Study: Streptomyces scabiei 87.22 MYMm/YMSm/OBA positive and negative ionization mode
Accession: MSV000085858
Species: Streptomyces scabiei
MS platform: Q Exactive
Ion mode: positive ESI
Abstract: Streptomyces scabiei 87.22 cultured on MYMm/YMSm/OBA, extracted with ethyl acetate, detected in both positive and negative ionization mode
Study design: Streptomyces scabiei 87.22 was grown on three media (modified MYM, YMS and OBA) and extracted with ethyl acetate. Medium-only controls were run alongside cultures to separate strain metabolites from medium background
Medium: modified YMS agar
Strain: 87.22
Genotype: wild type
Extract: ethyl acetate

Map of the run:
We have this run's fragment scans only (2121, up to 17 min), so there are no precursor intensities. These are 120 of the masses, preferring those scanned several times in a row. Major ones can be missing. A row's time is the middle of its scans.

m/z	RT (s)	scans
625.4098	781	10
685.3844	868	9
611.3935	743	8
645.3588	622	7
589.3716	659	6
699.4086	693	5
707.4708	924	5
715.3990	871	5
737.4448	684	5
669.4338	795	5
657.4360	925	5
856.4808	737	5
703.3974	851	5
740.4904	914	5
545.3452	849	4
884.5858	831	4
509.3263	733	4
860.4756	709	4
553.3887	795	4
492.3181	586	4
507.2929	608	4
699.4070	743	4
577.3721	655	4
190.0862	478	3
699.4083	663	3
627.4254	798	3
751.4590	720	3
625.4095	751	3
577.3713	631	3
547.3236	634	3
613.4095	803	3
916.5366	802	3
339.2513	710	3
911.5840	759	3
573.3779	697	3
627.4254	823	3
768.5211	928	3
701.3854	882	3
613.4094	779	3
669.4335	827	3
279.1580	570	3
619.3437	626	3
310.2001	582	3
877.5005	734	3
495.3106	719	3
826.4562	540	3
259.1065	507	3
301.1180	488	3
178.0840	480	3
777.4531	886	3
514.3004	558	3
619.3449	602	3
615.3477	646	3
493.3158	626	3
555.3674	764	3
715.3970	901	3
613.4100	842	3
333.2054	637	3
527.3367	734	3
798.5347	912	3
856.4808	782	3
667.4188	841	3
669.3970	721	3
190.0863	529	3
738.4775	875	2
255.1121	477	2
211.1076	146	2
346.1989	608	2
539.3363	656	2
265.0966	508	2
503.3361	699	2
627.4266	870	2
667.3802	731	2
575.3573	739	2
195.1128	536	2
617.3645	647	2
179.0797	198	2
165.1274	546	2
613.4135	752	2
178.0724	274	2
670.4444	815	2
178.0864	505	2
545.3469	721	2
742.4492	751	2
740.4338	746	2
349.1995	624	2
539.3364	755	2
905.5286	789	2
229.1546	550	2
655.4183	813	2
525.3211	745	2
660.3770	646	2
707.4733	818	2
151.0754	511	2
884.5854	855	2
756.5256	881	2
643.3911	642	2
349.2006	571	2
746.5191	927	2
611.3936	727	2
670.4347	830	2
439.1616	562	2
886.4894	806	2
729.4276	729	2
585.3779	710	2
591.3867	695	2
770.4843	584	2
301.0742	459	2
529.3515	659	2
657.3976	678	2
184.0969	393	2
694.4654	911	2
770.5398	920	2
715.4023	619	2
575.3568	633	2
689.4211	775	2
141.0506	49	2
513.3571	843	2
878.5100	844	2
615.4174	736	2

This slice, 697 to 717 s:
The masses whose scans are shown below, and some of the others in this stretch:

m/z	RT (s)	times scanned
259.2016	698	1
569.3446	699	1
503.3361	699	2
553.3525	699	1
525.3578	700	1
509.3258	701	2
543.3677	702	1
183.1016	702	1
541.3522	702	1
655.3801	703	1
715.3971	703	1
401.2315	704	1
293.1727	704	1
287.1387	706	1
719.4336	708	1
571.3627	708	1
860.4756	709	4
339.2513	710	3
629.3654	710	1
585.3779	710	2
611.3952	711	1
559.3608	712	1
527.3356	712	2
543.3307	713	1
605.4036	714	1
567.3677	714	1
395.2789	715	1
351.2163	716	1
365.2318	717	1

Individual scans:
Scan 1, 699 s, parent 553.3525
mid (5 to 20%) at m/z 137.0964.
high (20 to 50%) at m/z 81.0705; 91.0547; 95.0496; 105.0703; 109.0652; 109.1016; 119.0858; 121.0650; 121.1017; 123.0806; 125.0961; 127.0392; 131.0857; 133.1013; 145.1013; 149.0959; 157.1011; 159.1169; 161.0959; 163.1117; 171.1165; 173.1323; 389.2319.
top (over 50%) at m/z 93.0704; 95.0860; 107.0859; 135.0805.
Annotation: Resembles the [M+H]+ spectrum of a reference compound (C#CCOC(=O)C1(C)CCC2(C)CCC3(C)C(=C2C1)CC(=O)C1C2(C)CCC(OC(C)=O)C(C)(C)C2CCC13C, m/z 551.3731); the precursor differs by +O -CH2. Formula C34H48O6, [M+H]+. The link is tentative.
Fragment ions: m/z 81.0705 C6H9+; m/z 91.0547 C7H7+; m/z 93.0704 C7H9+; m/z 95.0496 C6H7O+; m/z 95.0860 C7H11+; m/z 105.0703 C8H9+; m/z 107.0859 C8H11+; m/z 109.0652 C7H9O+; m/z 109.1016 C8H13+; m/z 119.0858 C9H11+; m/z 121.0650 C8H9O+; m/z 121.1017 C9H13+; m/z 123.0806 C8H11O+; m/z 125.0961 C8H13O+; m/z 131.0857 C10H11+; m/z 133.1013 C10H13+; m/z 135.0805 C9H11O+; m/z 137.0964 C9H13O+; m/z 145.1013 C11H13+; m/z 149.0959 C10H13O+; m/z 157.1011 C12H13+; m/z 159.1169 C12H15+; m/z 161.0959 C11H13O+; m/z 163.1117 C11H15O+; m/z 171.1165 C13H15+; m/z 173.1323 C13H17+

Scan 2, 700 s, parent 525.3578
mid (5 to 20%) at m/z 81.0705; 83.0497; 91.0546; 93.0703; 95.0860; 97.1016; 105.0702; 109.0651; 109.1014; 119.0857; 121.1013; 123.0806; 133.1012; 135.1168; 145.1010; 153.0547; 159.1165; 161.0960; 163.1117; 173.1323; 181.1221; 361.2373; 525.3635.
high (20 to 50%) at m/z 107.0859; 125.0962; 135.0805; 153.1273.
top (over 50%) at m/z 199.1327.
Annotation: Composition C33H49O5+; not identified further. Confidence 0.99.
Fragment ions: m/z 81.0705 C6H9+; m/z 83.0497 C5H7O+; m/z 91.0546 C7H7+; m/z 93.0703 C7H9+; m/z 95.0860 C7H11+; m/z 97.1016 C7H13+; m/z 105.0702 C8H9+; m/z 107.0859 C8H11+; m/z 109.0651 C7H9O+; m/z 109.1014 C8H13+; m/z 119.0857 C9H11+; m/z 121.1013 C9H13+; m/z 123.0806 C8H11O+; m/z 125.0962 C8H13O+; m/z 133.1012 C10H13+; m/z 135.0805 C9H11O+; m/z 135.1168 C10H15+; m/z 145.1010 C11H13+; m/z 153.0547 C8H9O3+; m/z 153.1273 C10H17O+; m/z 159.1165 C12H15+; m/z 161.0960 C11H13O+; m/z 163.1117 C11H15O+; m/z 173.1323 C13H17+; m/z 181.1221 C11H17O2+; m/z 199.1327 C11H19O3+; m/z 361.2373 C22H33O4+; m/z 525.3635 precursor

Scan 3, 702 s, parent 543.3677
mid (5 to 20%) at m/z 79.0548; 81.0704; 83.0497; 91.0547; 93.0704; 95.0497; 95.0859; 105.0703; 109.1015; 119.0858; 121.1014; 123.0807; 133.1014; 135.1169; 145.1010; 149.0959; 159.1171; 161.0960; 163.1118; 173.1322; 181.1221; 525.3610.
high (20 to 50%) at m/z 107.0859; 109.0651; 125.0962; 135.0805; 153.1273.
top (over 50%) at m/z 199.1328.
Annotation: Composition C33H51O6+; not identified further. Confidence 1.00.
Fragment ions: m/z 79.0548 C6H7+; m/z 81.0704 C6H9+; m/z 83.0497 C5H7O+; m/z 91.0547 C7H7+; m/z 93.0704 C7H9+; m/z 95.0497 C6H7O+; m/z 95.0859 C7H11+; m/z 105.0703 C8H9+; m/z 107.0859 C8H11+; m/z 109.0651 C7H9O+; m/z 109.1015 C8H13+; m/z 119.0858 C9H11+; m/z 121.1014 C9H13+; m/z 123.0807 C8H11O+; m/z 125.0962 C8H13O+; m/z 133.1014 C10H13+; m/z 135.0805 C9H11O+; m/z 135.1169 C10H15+; m/z 145.1010 C11H13+; m/z 149.0959 C10H13O+; m/z 153.1273 C10H17O+; m/z 159.1171 C12H15+; m/z 161.0960 C11H13O+; m/z 163.1118 C11H15O+; m/z 173.1322 C13H17+; m/z 181.1221 C11H17O2+; m/z 199.1328 C11H19O3+

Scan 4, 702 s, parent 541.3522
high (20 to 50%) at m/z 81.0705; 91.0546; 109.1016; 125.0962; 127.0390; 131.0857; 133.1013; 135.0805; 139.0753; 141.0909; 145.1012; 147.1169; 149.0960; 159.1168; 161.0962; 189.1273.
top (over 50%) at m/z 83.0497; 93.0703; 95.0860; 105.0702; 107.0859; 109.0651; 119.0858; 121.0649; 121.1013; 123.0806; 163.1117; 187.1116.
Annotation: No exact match. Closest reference: Cucurbitacin IIb, CC(C)(O)CCC(=O)C(C)(O)C1C(O)CC2(C)C3CC=C4C(CC(O)C(O)C4(C)C)C3(C)C(=O)CC12C ([M+H-2H2O]+ 485.3262), shifted by +56.0262 (+C3H4O). That gives C33H49O6+. The scaffold is a hypothesis.
Fragment ions: m/z 81.0705 C6H9+; m/z 83.0497 C5H7O+; m/z 91.0546 C7H7+; m/z 93.0703 C7H9+; m/z 95.0860 C7H11+; m/z 105.0702 C8H9+; m/z 107.0859 C8H11+; m/z 109.0651 C7H9O+; m/z 109.1016 C8H13+; m/z 119.0858 C9H11+; m/z 121.0649 C8H9O+; m/z 121.1013 C9H13+; m/z 123.0806 C8H11O+; m/z 125.0962 C8H13O+; m/z 131.0857 C10H11+; m/z 133.1013 C10H13+; m/z 135.0805 C9H11O+; m/z 139.0753 C8H11O2+; m/z 145.1012 C11H13+; m/z 147.1169 C11H15+; m/z 149.0960 C10H13O+; m/z 159.1168 C12H15+; m/z 161.0962 C11H13O+; m/z 163.1117 C11H15O+; m/z 187.1116 C13H15O+; m/z 189.1273 C13H17O+

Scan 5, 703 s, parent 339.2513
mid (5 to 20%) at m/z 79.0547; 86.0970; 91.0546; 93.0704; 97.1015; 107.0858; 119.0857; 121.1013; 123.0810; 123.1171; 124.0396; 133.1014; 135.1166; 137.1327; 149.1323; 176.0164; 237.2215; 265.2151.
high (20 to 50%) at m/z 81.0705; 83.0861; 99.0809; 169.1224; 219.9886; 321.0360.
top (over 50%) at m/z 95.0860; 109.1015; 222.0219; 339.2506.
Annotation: Small ions: 169.1224 C10H17O2+, 149.1323 C11H17+, 137.1327 C10H17+, 135.1166 C10H15+, 133.1014 C10H13+, 124.0396 C6H6NO2+, 123.1171 C9H15+, 123.0810 C8H11O+, 121.1013 C9H13+, 119.0857 C9H11+, 109.1015 C8H13+, 107.0858 C8H11+, 99.0809 C6H11O+, 97.1015 C7H13+, 95.0860 C7H11+, 93.0704 C7H9+, 91.0546 C7H7+, 86.0970 C5H12N+, 83.0861 C6H11+, 79.0547 C6H7+. No confident formula. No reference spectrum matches.

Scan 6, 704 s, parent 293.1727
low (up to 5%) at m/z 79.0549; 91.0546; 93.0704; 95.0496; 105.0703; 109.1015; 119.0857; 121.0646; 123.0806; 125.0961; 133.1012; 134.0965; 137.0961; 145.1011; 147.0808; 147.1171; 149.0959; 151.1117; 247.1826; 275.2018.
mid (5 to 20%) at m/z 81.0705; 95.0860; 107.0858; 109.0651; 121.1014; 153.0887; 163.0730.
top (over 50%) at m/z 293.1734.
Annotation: Ion C15H26NaO4+, likely [M+Na]+ of C15H26O4; structure open. Confidence 0.94.
Fragment ions: m/z 79.0549 C6H7+; m/z 81.0705 C6H9+; m/z 91.0546 C7H7+; m/z 93.0704 C7H9+; m/z 95.0496 C6H7O+; m/z 95.0860 C7H11+; m/z 105.0703 C8H9+; m/z 107.0858 C8H11+; m/z 109.0651 C7H9O+; m/z 109.1015 C8H13+; m/z 119.0857 C9H11+; m/z 121.0646 C8H9O+; m/z 121.1014 C9H13+; m/z 123.0806 C8H11O+; m/z 125.0961 C8H13O+; m/z 133.1012 C10H13+; m/z 137.0961 C9H13O+; m/z 145.1011 C11H13+; m/z 147.0808 C10H11O+; m/z 147.1171 C11H15+; m/z 149.0959 C10H13O+; m/z 151.1117 C10H15O+; m/z 153.0887 C7H14NaO2+; m/z 163.0730 C8H12NaO2+; m/z 293.1734 precursor

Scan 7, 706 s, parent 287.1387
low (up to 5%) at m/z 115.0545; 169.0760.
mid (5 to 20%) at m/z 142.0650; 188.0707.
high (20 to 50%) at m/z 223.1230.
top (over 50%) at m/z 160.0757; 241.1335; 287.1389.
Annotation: Ion C16H19N2O3+, likely [M+H]+ of C16H18N2O3; structure open. Confidence 1.00.
Structure candidates for C16H18N2O3 [M+H]+, most likely first: Cc1cc(C(=O)NC(C(=O)O)C(C)C)nc2ccccc12 (in silico), p=0.15; other, p=0.85
Fragment ions: m/z 142.0650 C10H8N+; m/z 160.0757 C10H10NO+; m/z 169.0760 C11H9N2+; m/z 188.0707 C11H10NO2+ (C5H9NO lost); m/z 223.1230 C15H15N2+ (CH2O2 + H2O lost); m/z 241.1335 C15H17N2O+ (CH2O2 lost); m/z 287.1389 precursor

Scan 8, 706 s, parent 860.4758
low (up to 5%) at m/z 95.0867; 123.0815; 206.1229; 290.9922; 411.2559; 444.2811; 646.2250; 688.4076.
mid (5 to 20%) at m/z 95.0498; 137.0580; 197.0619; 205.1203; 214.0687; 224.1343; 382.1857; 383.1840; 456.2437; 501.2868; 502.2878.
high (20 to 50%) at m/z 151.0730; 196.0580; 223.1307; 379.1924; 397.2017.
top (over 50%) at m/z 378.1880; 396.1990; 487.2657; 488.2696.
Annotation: Ion C44H71NNaO14+, likely [M+Na]+ of C44H71NO14; structure open. Confidence 0.98.
Structure candidates for C44H71NO14 [M+Na]+, most likely first: Concanamycin E, CC=CC1OC(O)(C(C)C(O)C(C)C2OC(=O)C(OC)=CC(C)=CC(C)C(O)CC(O)C(C)CC(C)=CC=CC2OC)CC(OC2CC(O)C(OC(N)=O)C(C)O2)C1C, p=0.27; CC=CC1OC(O)(C(C)C(O)C(C)C2OC(=O)C(OC)=CC(C)=CC(C)C(O)C(C)C(O)C(C)CC(C)=CC=CC2O)CC(OC2CC(O)C(OC(N)=O)C(C)O2)C1C, p=0.10; CC=CC1OC(O)(C(C)C(O)C(C)C2OC(=O)C(O)=CC(C)=CC(C)C(O)C(C)C(O)C(C)CC(C)=CC=CC2OC)CC(OC2CC(O)C(OC(N)=O)C(C)O2)C1C, p=0.03; other, p=0.60
Fragment ions: m/z 95.0498 C6H7O+; m/z 137.0580 C6H10NaO2+; m/z 151.0730 C7H12NaO2+; m/z 196.0580 C7H11NNaO4+; m/z 205.1203 C11H18NaO2+; m/z 214.0687 C7H13NNaO5+; m/z 223.1307 C11H20NaO3+; m/z 382.1857 C19H28NO7+; m/z 383.1840 C21H28NaO5+; m/z 396.1990 C18H31NNaO7+; m/z 397.2017 C24H29O5+; m/z 444.2811 C19H42NO10+; m/z 456.2437 C19H38NO11+; m/z 488.2696 C20H42NO12+; m/z 501.2868 C29H41O7+; m/z 502.2878 C21H44NO12+; m/z 688.4076 C38H58NO10+

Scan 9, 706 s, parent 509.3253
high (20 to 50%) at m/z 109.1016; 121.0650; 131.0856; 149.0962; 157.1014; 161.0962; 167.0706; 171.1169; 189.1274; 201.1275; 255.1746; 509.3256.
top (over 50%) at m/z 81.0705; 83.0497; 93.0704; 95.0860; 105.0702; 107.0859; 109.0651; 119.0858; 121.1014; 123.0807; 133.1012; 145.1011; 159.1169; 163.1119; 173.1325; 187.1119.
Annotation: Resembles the [M+H]+ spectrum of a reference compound (C#CCOC(=O)C1(C)CCC2(C)CCC3(C)C(=C2C1)CC(=O)C1C2(C)CCC(OC(C)=O)C(C)(C)C2CCC13C, m/z 551.3731); the precursor differs by -C3H6. Formula C32H44O5, [M+H]+. The link is tentative.
Fragment ions: m/z 81.0705 C6H9+; m/z 83.0497 C5H7O+; m/z 93.0704 C7H9+; m/z 95.0860 C7H11+; m/z 105.0702 C8H9+; m/z 107.0859 C8H11+; m/z 109.0651 C7H9O+; m/z 109.1016 C8H13+; m/z 119.0858 C9H11+; m/z 121.0650 C8H9O+; m/z 121.1014 C9H13+; m/z 123.0807 C8H11O+; m/z 131.0856 C10H11+; m/z 133.1012 C10H13+; m/z 145.1011 C11H13+; m/z 149.0962 C10H13O+; m/z 157.1014 C12H13+; m/z 159.1169 C12H15+; m/z 161.0962 C11H13O+; m/z 171.1169 C13H15+; m/z 173.1325 C13H17+; m/z 509.3256 precursor

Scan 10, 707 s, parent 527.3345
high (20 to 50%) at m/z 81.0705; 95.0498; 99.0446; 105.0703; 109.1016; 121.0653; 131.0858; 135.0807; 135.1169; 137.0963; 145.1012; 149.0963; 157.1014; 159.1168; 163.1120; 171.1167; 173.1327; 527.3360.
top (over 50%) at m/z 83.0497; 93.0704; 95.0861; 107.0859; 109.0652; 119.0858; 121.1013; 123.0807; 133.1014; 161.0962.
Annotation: Ion formula probably C32H47O6+. Confidence 0.82.
Fragment ions: m/z 81.0705 C6H9+; m/z 83.0497 C5H7O+; m/z 93.0704 C7H9+; m/z 95.0498 C6H7O+; m/z 95.0861 C7H11+; m/z 99.0446 C5H7O2+; m/z 105.0703 C8H9+; m/z 107.0859 C8H11+; m/z 109.0652 C7H9O+; m/z 109.1016 C8H13+; m/z 119.0858 C9H11+; m/z 121.0653 C8H9O+; m/z 121.1013 C9H13+; m/z 123.0807 C8H11O+; m/z 131.0858 C10H11+; m/z 133.1014 C10H13+; m/z 135.0807 C9H11O+; m/z 135.1169 C10H15+; m/z 137.0963 C9H13O+; m/z 145.1012 C11H13+; m/z 149.0963 C10H13O+; m/z 157.1014 C12H13+; m/z 159.1168 C12H15+; m/z 161.0962 C11H13O+; m/z 163.1120 C11H15O+; m/z 171.1167 C13H15+; m/z 173.1327 C13H17+; m/z 527.3360 precursor

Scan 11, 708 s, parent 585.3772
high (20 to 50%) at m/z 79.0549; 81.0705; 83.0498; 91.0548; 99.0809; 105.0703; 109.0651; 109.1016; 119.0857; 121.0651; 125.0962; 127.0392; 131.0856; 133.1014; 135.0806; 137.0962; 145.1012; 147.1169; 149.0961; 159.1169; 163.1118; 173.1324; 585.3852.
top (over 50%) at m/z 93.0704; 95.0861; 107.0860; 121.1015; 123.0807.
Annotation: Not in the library, but it fragments like carbenoxolone (CC1(C(=O)O)CCC2(C)CCC3(C)C(=CC(=O)C4C5(C)CCC(OC(=O)CCC(=O)O)C(C)(C)C5CCC43C)C2C1) offset by +14.0157 = +CH2. So [M+H]+ of C35H52O7. The formula is firmer than the structure.
Fragment ions: m/z 79.0549 C6H7+; m/z 81.0705 C6H9+; m/z 83.0498 C5H7O+; m/z 91.0548 C7H7+; m/z 93.0704 C7H9+; m/z 95.0861 C7H11+; m/z 105.0703 C8H9+; m/z 107.0860 C8H11+; m/z 109.0651 C7H9O+; m/z 109.1016 C8H13+; m/z 119.0857 C9H11+; m/z 121.0651 C8H9O+; m/z 121.1015 C9H13+; m/z 123.0807 C8H11O+; m/z 131.0856 C10H11+; m/z 133.1014 C10H13+; m/z 135.0806 C9H11O+; m/z 137.0962 C9H13O+; m/z 145.1012 C11H13+; m/z 147.1169 C11H15+; m/z 149.0961 C10H13O+; m/z 159.1169 C12H15+; m/z 163.1118 C11H15O+; m/z 173.1324 C13H17+; m/z 585.3852 precursor

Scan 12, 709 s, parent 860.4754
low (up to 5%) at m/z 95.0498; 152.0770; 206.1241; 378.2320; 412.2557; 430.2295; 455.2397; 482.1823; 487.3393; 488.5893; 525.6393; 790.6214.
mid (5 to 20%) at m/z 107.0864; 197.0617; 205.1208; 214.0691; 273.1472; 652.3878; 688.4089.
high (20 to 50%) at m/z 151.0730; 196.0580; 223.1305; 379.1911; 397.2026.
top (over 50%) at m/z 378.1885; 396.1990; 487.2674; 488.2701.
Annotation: Ion C44H71NNaO14+, likely [M+Na]+ of C44H71NO14; structure open. Confidence 0.98. Likely class: Macrolides and analogues.
Structure candidates for C44H71NO14 [M+Na]+, most likely first: Concanamycin E, CC=CC1OC(O)(C(C)C(O)C(C)C2OC(=O)C(OC)=CC(C)=CC(C)C(O)CC(O)C(C)CC(C)=CC=CC2OC)CC(OC2CC(O)C(OC(N)=O)C(C)O2)C1C, p=0.27; CC=CC1OC(O)(C(C)C(O)C(C)C2OC(=O)C(OC)=CC(C)=CC(C)C(O)C(C)C(O)C(C)CC(C)=CC=CC2O)CC(OC2CC(O)C(OC(N)=O)C(C)O2)C1C, p=0.10; CC=CC1OC(O)(C(C)C(O)C(C)C2OC(=O)C(O)=CC(C)=CC(C)C(O)C(C)C(O)C(C)CC(C)=CC=CC2OC)CC(OC2CC(O)C(OC(N)=O)C(C)O2)C1C, p=0.03; other, p=0.60
Fragment ions: m/z 95.0498 C6H7O+; m/z 107.0864 C8H11+; m/z 151.0730 C7H12NaO2+; m/z 196.0580 C7H11NNaO4+; m/z 205.1208 C11H18NaO2+; m/z 214.0691 C7H13NNaO5+; m/z 223.1305 C11H20NaO3+; m/z 273.1472 C15H22NaO3+; m/z 378.1885 C18H29NNaO6+; m/z 379.1911 C24H27O4+; m/z 396.1990 C18H31NNaO7+; m/z 397.2026 C24H29O5+; m/z 430.2295 C17H36NO11+; m/z 487.2674 C26H40NaO7+; m/z 487.3393 C28H48NaO5+; m/z 488.2701 C20H42NO12+; m/z 652.3878 C29H59NNaO13+

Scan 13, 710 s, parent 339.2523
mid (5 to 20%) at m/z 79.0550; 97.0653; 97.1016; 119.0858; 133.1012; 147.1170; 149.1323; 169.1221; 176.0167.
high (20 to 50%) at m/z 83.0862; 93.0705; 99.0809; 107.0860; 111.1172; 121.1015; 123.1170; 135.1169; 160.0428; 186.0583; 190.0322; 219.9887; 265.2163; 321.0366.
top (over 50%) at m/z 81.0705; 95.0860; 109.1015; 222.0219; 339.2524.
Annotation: Ion formula probably C20H35O4+. Another ion of the same compound would help confirm this. Confidence 0.77.
Fragment ions: m/z 79.0550 C6H7+; m/z 81.0705 C6H9+; m/z 83.0862 C6H11+; m/z 93.0705 C7H9+; m/z 95.0860 C7H11+; m/z 97.0653 C6H9O+; m/z 97.1016 C7H13+; m/z 99.0809 C6H11O+; m/z 107.0860 C8H11+; m/z 109.1015 C8H13+; m/z 111.1172 C8H15+; m/z 119.0858 C9H11+; m/z 121.1015 C9H13+; m/z 123.1170 C9H15+; m/z 133.1012 C10H13+; m/z 135.1169 C10H15+; m/z 147.1170 C11H15+; m/z 149.1323 C11H17+; m/z 169.1221 C10H17O2+; m/z 265.2163 C17H29O2+ (C3H6O2 lost); m/z 339.2524 precursor

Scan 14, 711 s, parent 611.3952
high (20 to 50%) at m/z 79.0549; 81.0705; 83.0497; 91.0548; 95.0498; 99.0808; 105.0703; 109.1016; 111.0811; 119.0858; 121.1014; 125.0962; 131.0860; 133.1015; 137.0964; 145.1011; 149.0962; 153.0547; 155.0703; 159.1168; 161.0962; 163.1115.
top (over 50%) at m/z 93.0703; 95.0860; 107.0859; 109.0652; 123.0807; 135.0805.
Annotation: Small ions: 159.1168 C12H15+, 155.0703 C8H11O3+, 153.0547 C8H9O3+, 149.0962 C10H13O+, 145.1011 C11H13+, 137.0964 C9H13O+, 135.0805 C9H11O+, 133.1015 C10H13+, 131.0860 C10H11+, 125.0962 C8H13O+, 123.0807 C8H11O+, 121.1014 C9H13+, 119.0858 C9H11+, 111.0811 C7H11O+, 109.1016 C8H13+, 109.0652 C7H9O+, 107.0859 C8H11+, 105.0703 C8H9+, 99.0808 C6H11O+, 95.0860 C7H11+, 95.0498 C6H7O+, 93.0703 C7H9+, 91.0548 C7H7+, 83.0497 C5H7O+. Commonly read as 91.0548 (benzyl or tropylium), though other structures fit. Ranked ion formulas (unconfirmed): C37H55O7+, score 0.27. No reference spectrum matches. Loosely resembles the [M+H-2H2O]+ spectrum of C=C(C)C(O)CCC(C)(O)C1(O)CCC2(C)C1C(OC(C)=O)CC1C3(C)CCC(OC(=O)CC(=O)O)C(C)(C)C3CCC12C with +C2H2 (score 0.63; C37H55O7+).

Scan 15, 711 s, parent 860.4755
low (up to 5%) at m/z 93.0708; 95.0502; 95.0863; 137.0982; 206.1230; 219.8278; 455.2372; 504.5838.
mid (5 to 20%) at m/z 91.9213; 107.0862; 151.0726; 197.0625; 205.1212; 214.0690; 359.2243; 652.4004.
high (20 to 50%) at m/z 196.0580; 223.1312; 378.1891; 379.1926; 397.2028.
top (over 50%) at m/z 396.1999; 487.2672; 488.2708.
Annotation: Ion C44H71NNaO14+, likely [M+Na]+ of C44H71NO14; structure open. Confidence 0.98. Likely class: Macrolides and analogues.
Structure candidates for C44H71NO14 [M+Na]+, most likely first: Concanamycin E, CC=CC1OC(O)(C(C)C(O)C(C)C2OC(=O)C(OC)=CC(C)=CC(C)C(O)CC(O)C(C)CC(C)=CC=CC2OC)CC(OC2CC(O)C(OC(N)=O)C(C)O2)C1C, p=0.27; CC=CC1OC(O)(C(C)C(O)C(C)C2OC(=O)C(OC)=CC(C)=CC(C)C(O)C(C)C(O)C(C)CC(C)=CC=CC2O)CC(OC2CC(O)C(OC(N)=O)C(C)O2)C1C, p=0.10; CC=CC1OC(O)(C(C)C(O)C(C)C2OC(=O)C(O)=CC(C)=CC(C)C(O)C(C)C(O)C(C)CC(C)=CC=CC2OC)CC(OC2CC(O)C(OC(N)=O)C(C)O2)C1C, p=0.03; other, p=0.60
Fragment ions: m/z 95.0502 C6H7O+; m/z 107.0862 C8H11+; m/z 151.0726 C7H12NaO2+; m/z 196.0580 C7H11NNaO4+; m/z 205.1212 C11H18NaO2+; m/z 214.0690 C7H13NNaO5+; m/z 223.1312 C11H20NaO3+; m/z 378.1891 C18H29NNaO6+; m/z 396.1999 C18H31NNaO7+; m/z 397.2028 C24H29O5+; m/z 455.2372 C34H31O+; m/z 487.2672 C26H40NaO7+; m/z 488.2708 C20H42NO12+

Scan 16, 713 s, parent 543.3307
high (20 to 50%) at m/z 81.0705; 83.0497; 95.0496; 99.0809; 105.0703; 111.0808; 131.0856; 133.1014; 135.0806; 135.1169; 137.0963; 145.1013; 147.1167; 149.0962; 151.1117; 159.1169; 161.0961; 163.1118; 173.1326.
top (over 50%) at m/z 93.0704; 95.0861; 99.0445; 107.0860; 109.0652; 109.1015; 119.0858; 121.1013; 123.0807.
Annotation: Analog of Alisol C monoacetate (CC(=O)OC(CC(C)C1=C2CC(O)C3C4(C)CCC(=O)C(C)(C)C4CCC3(C)C2(C)CC1=O)C1OC1(C)C); mass difference +13.9793, +O -H2. Likely C32H46O7, observed as [M+H]+. The scaffold is a hypothesis.
Fragment ions: m/z 81.0705 C6H9+; m/z 83.0497 C5H7O+; m/z 93.0704 C7H9+; m/z 95.0496 C6H7O+; m/z 95.0861 C7H11+; m/z 99.0445 C5H7O2+; m/z 105.0703 C8H9+; m/z 107.0860 C8H11+; m/z 109.0652 C7H9O+; m/z 109.1015 C8H13+; m/z 119.0858 C9H11+; m/z 121.1013 C9H13+; m/z 123.0807 C8H11O+; m/z 131.0856 C10H11+; m/z 133.1014 C10H13+; m/z 135.0806 C9H11O+; m/z 135.1169 C10H15+; m/z 137.0963 C9H13O+; m/z 145.1013 C11H13+; m/z 147.1167 C11H15+; m/z 149.0962 C10H13O+; m/z 151.1117 C10H15O+; m/z 159.1169 C12H15+; m/z 161.0961 C11H13O+; m/z 163.1118 C11H15O+; m/z 173.1326 C13H17+

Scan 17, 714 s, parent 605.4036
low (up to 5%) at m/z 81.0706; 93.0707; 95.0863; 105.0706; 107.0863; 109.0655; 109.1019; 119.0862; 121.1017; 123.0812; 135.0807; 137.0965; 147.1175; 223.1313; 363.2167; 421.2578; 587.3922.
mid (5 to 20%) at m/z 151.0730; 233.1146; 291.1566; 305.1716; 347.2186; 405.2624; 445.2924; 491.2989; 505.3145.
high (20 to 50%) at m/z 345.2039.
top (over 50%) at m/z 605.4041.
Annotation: Ion C33H58NaO8+, likely [M+Na]+ of C33H58O8; structure open. Confidence 0.84.
Fragment ions: m/z 81.0706 C6H9+; m/z 93.0707 C7H9+; m/z 95.0863 C7H11+; m/z 105.0706 C8H9+; m/z 107.0863 C8H11+; m/z 109.0655 C7H9O+; m/z 109.1019 C8H13+; m/z 119.0862 C9H11+; m/z 121.1017 C9H13+; m/z 123.0812 C8H11O+; m/z 135.0807 C9H11O+; m/z 137.0965 C9H13O+; m/z 147.1175 C11H15+; m/z 151.0730 C7H12NaO2+; m/z 223.1313 C11H20NaO3+; m/z 233.1146 C12H18NaO3+; m/z 291.1566 C15H24NaO4+; m/z 345.2039 C19H30NaO4+; m/z 363.2167 C21H31O5+; m/z 405.2624 C22H38NaO5+; m/z 421.2578 C22H38NaO6+; m/z 445.2924 C25H42NaO5+; m/z 491.2989 C26H44NaO7+; m/z 505.3145 C27H46NaO7+; m/z 587.3922 C33H56NaO7+ (H2O lost); m/z 605.4041 precursor

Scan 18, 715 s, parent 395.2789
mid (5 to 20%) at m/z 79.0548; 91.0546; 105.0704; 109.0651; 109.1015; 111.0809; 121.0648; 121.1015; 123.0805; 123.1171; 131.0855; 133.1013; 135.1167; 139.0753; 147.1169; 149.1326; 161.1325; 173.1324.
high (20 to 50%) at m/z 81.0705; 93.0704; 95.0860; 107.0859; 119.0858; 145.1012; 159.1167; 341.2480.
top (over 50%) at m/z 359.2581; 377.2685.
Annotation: Ion formula probably C23H39O5+. Confidence 0.64.
Fragment ions: m/z 79.0548 C6H7+; m/z 81.0705 C6H9+; m/z 91.0546 C7H7+; m/z 93.0704 C7H9+; m/z 95.0860 C7H11+; m/z 105.0704 C8H9+; m/z 107.0859 C8H11+; m/z 109.0651 C7H9O+; m/z 109.1015 C8H13+; m/z 111.0809 C7H11O+; m/z 119.0858 C9H11+; m/z 121.0648 C8H9O+; m/z 121.1015 C9H13+; m/z 123.0805 C8H11O+; m/z 123.1171 C9H15+; m/z 131.0855 C10H11+; m/z 133.1013 C10H13+; m/z 135.1167 C10H15+; m/z 139.0753 C8H11O2+; m/z 145.1012 C11H13+; m/z 147.1169 C11H15+; m/z 149.1326 C11H17+; m/z 159.1167 C12H15+; m/z 161.1325 C12H17+; m/z 173.1324 C13H17+; m/z 341.2480 C23H33O2+ (3 H2O lost); m/z 359.2581 C23H35O3+ (2 H2O lost); m/z 377.2685 C23H37O4+ (H2O lost)

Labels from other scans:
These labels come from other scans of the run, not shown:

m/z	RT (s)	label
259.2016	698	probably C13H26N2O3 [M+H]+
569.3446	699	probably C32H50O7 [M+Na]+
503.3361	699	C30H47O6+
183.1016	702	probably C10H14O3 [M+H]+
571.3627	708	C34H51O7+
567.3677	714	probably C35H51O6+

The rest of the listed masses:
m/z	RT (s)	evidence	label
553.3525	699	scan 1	probably C34H48O6 [M+H]+
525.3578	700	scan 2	C33H49O5+
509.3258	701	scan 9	probably C32H44O5 [M+H]+
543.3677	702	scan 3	C33H51O6+
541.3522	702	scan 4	C33H49O6+
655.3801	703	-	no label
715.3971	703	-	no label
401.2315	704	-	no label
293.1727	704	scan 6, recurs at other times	probably C15H26O4 [M+Na]+ (perhaps background, or a peak's tail)
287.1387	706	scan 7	probably C16H18N2O3 [M+H]+
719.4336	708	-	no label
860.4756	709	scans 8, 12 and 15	probably C44H71NO14 [M+Na]+
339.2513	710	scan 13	tentatively C20H35O4+
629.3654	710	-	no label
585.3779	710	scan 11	probably C35H52O7 [M+H]+
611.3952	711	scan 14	no label
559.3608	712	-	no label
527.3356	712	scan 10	tentatively C32H47O6+
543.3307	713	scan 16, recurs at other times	probably C32H46O7 [M+H]+ (perhaps background, or a peak's tail)
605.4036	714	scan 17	probably C33H58O8 [M+Na]+
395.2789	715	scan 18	tentatively C23H39O5+
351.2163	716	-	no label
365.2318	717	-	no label